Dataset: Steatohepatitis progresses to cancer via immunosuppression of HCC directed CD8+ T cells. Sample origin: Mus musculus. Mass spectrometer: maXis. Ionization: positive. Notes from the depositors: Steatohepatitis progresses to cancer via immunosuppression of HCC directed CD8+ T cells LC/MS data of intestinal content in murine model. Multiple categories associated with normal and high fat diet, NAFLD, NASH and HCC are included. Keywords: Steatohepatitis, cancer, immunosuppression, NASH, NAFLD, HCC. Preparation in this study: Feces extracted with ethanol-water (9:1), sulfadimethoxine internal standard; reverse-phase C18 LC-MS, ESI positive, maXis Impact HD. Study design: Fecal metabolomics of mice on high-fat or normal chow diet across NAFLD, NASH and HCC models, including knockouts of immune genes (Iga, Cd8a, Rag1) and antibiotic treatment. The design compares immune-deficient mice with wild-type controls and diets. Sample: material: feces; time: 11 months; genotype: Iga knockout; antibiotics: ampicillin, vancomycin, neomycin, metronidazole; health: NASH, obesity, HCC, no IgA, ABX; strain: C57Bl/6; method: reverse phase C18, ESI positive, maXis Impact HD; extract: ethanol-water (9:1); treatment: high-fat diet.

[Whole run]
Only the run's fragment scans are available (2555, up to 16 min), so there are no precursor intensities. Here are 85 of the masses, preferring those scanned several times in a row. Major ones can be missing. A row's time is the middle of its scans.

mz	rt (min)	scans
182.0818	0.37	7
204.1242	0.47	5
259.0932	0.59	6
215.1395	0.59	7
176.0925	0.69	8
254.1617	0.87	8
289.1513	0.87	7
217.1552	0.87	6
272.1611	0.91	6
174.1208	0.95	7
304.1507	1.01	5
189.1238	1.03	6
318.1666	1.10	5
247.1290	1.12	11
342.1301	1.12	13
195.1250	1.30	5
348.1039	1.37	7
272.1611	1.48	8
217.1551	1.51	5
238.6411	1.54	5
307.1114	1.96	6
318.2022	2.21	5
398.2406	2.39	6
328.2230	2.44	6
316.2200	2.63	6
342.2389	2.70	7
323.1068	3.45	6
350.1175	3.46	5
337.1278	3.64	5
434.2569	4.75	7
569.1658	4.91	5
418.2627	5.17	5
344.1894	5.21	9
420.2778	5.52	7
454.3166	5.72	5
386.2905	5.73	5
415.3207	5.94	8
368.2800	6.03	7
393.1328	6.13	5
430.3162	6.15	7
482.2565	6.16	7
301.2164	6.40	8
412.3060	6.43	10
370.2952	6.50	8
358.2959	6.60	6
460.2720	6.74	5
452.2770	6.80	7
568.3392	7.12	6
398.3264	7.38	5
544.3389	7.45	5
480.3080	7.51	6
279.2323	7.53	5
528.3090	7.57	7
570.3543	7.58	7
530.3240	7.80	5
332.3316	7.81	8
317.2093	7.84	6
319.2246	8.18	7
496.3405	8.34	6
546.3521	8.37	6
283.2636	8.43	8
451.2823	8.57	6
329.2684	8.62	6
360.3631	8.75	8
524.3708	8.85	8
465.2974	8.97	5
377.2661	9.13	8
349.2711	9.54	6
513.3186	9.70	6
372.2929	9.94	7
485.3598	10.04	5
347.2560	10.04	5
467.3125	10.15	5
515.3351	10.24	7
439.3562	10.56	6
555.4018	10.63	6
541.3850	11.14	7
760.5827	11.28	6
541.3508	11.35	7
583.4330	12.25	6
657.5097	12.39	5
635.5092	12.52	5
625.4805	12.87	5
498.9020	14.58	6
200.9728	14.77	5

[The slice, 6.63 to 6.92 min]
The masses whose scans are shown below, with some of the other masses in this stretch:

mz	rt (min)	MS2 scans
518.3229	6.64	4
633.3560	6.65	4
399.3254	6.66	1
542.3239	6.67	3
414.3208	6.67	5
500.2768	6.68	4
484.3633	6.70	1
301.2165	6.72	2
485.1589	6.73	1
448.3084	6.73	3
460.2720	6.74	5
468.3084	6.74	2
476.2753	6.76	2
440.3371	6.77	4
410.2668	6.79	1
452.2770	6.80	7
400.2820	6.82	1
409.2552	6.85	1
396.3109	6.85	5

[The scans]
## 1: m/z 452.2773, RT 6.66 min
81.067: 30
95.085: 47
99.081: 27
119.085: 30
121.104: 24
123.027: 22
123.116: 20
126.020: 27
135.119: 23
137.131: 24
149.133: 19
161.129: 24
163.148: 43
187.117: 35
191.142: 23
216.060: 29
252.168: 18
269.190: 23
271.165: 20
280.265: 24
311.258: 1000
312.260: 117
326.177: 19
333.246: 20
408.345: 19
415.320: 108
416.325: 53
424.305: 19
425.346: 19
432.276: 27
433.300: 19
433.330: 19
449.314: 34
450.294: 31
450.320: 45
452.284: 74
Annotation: Level 3: LPE 16:1 | C21H42NO7P | [M+H]+.

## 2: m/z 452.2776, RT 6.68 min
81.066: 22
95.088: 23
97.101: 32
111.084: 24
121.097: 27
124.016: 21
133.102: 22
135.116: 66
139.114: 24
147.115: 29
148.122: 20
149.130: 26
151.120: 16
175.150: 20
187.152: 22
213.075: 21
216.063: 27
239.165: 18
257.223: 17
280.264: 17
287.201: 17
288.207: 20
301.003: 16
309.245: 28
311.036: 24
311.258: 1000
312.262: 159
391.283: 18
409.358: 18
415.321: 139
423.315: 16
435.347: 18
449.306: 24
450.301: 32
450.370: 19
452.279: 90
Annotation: lysophosphatidylethanolamine; LPE 16:1; C21H42NO7P; [M+H]+. The chain is known only by its carbons and double bonds.

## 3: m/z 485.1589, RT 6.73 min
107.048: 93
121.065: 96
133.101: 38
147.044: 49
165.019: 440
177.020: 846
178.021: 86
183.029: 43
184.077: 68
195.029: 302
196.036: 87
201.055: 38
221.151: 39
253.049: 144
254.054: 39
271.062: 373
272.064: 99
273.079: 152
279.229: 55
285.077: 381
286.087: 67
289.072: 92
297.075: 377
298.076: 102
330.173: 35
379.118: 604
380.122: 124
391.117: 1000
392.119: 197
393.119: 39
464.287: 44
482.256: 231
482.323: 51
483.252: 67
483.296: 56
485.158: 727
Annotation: Likely formula C29H24O7 ([M+H]+, ion C29H25O7+). Class: Diarylheptanoids.
Structure candidates for C29H24O7 [M+H]+, most likely first: O=C1CC(c2ccc(O)cc2)Oc2c(Cc3cccc(O)c3)c(O)c(Cc3ccccc3O)c(O)c21 (in silico) (0.08); O=C1c2c(O)c(Cc3ccc(O)cc3)c(O)c(Cc3ccc(O)cc3)c2OC(c2ccccc2)C1O (0.06); other (0.86)

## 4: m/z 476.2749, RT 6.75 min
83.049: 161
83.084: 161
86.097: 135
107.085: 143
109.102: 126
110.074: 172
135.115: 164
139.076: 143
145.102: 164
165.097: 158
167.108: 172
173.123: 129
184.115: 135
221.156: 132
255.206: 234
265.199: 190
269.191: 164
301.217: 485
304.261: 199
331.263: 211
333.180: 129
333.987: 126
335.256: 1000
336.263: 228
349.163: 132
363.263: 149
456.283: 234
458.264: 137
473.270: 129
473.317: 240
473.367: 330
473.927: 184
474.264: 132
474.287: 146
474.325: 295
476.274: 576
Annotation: LPE 18:3, C23H42NO7P, [M+H]+; lysophosphatidylethanolamine by its class-specific fragments.

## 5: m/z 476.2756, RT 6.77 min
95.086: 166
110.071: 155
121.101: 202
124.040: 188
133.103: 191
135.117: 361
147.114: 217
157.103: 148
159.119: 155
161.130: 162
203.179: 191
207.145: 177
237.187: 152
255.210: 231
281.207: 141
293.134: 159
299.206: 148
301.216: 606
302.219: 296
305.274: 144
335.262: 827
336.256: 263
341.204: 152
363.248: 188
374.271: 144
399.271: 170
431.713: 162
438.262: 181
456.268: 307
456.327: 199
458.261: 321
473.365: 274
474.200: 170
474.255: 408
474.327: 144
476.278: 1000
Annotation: [M+H]+ of LPE 18:3, C23H42NO7P (rule-based lipid annotation).

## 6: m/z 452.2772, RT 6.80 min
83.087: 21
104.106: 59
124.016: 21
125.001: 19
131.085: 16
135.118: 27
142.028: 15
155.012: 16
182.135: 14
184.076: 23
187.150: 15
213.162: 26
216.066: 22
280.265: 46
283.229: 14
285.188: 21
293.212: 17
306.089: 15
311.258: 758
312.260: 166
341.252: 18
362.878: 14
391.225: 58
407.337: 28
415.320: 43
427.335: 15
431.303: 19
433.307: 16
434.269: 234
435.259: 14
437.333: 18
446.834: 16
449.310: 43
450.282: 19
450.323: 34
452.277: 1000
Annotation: Lipid: LPE 16:1 (C21H42NO7P, [M+H]+).

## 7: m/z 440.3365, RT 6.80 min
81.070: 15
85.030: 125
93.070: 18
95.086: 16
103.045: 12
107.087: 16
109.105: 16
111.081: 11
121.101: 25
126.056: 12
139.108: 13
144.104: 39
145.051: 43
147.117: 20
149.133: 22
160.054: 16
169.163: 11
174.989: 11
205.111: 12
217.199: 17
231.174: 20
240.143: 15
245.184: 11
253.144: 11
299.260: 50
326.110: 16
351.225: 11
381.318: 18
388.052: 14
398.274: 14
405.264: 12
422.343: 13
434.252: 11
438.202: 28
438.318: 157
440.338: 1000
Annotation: Fragments are those of a acylcarnitine. Mass fits CAR 18:2;O, C25H45NO5, as [M+H]+. The places of the oxygens and of any double bond are not determined.

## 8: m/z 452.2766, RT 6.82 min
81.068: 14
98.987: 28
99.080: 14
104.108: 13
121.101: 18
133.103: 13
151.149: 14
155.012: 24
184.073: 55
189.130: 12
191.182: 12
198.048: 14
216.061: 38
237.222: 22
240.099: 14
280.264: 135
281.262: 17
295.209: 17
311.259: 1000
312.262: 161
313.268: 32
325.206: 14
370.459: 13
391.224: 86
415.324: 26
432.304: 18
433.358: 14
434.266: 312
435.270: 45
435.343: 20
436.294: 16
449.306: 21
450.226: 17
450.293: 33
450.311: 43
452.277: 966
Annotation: The ion is C21H43NO7P+. Class: Glycerophospholipids.

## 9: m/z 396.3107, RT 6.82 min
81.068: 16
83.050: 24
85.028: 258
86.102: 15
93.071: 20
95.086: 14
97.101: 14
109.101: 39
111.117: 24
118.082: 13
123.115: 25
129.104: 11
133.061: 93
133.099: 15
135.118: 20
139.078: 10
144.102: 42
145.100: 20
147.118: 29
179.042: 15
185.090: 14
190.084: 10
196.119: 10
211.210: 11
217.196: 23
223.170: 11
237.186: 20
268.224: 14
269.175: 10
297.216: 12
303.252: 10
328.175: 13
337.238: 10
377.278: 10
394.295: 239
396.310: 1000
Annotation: [M+H]+ of CAR 16:2, C23H41NO4 (rule-based lipid annotation).

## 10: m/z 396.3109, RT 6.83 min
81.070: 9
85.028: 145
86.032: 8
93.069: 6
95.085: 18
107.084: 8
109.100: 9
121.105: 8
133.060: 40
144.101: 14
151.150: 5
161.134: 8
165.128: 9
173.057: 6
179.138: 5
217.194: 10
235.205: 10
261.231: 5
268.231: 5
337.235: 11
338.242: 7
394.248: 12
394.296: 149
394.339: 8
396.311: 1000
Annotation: [M+H]+ of CAR 16:2, C23H41NO4 (rule-based lipid annotation).

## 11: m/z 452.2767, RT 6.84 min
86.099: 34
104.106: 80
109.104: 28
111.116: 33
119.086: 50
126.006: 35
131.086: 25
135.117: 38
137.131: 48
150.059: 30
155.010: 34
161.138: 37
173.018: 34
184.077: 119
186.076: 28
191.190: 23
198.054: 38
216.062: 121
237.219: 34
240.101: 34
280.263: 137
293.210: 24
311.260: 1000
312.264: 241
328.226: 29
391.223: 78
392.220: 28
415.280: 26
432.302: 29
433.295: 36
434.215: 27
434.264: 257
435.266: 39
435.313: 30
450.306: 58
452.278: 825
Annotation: The ion is C21H43NO7P+. Class: Glycerophospholipids.

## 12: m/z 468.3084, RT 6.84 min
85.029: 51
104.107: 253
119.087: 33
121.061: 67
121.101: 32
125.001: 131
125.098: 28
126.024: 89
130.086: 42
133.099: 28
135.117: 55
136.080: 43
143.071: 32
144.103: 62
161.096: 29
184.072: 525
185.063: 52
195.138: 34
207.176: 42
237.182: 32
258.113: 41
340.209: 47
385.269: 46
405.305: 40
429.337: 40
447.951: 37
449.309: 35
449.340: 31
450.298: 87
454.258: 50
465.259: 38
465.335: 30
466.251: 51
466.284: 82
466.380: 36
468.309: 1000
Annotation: LPC 14:0, C22H46NO7P, [M+H]+; lysophosphatidylcholine by its class-specific fragments. The spectrum gives chain length, not branching or attachment site.

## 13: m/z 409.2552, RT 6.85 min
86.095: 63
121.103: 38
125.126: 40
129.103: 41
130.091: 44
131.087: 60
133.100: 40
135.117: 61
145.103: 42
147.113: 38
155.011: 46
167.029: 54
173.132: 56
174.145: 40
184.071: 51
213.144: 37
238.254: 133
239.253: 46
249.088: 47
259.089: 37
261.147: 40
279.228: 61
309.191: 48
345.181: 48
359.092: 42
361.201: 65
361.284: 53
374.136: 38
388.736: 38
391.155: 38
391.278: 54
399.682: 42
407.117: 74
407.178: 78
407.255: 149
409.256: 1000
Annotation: Low-mass fragments fit 135.117 C10H15+, 131.087 C10H11+, 121.103 C9H13+.

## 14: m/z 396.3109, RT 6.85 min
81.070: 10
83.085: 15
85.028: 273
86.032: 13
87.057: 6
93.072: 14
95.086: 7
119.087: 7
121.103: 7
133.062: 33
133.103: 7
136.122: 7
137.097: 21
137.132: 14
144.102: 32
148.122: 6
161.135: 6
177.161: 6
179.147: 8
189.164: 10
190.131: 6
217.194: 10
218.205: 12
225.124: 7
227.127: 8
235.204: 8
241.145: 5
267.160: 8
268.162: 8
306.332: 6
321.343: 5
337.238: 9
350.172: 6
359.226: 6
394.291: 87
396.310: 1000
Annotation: Level 3: CAR 16:2 | C23H41NO4 | [M+H]+.

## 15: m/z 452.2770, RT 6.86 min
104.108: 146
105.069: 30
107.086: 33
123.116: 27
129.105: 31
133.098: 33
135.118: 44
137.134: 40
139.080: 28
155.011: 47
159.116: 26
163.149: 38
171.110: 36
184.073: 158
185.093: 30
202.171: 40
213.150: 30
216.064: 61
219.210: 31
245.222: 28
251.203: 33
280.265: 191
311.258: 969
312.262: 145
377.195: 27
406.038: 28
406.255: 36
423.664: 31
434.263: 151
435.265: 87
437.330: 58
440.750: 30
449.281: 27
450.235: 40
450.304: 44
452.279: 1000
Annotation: The ion is C21H43NO7P+. Class: Glycerophospholipids.

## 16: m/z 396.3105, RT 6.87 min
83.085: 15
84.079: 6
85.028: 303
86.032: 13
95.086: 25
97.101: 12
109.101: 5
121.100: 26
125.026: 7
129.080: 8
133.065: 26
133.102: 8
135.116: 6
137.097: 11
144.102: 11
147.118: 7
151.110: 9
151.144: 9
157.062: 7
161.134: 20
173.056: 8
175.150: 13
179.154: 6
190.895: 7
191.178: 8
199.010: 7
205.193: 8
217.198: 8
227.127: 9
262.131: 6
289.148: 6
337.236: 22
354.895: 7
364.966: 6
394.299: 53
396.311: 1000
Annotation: Lipid: CAR 16:2 (C23H41NO4, [M+H]+). Double-bond position and branching are not determined.

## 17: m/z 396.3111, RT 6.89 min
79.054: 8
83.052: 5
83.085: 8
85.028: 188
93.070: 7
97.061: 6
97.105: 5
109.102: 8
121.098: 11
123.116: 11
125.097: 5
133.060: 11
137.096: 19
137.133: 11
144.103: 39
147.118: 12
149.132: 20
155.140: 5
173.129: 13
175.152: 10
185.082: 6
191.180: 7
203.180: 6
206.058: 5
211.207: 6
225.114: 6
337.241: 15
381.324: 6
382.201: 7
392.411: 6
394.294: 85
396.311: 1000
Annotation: [M+H]+ of CAR 16:2, C23H41NO4 (rule-based lipid annotation).

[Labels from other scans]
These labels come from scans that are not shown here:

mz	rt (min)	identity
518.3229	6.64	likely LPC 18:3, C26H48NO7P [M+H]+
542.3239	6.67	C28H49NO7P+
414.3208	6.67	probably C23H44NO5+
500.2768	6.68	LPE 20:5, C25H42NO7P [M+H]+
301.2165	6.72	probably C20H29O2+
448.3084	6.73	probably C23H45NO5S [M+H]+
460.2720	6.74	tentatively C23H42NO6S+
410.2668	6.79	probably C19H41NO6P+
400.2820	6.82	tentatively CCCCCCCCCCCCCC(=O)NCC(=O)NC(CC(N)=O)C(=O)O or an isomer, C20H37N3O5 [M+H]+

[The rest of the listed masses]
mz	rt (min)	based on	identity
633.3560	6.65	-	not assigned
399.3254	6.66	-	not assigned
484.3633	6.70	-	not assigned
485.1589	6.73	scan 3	probably C29H24O7 [M+H]+
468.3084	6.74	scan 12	LPC 14:0, C22H46NO7P [M+H]+
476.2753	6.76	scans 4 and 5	LPE 18:3, C23H42NO7P [M+H]+
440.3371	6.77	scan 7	CAR 18:2;O, C25H45NO5 [M+H]+
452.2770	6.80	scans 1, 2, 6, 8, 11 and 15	LPE 16:1, C21H42NO7P [M+H]+
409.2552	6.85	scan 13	not assigned
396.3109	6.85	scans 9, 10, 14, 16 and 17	CAR 16:2, C23H41NO4 [M+H]+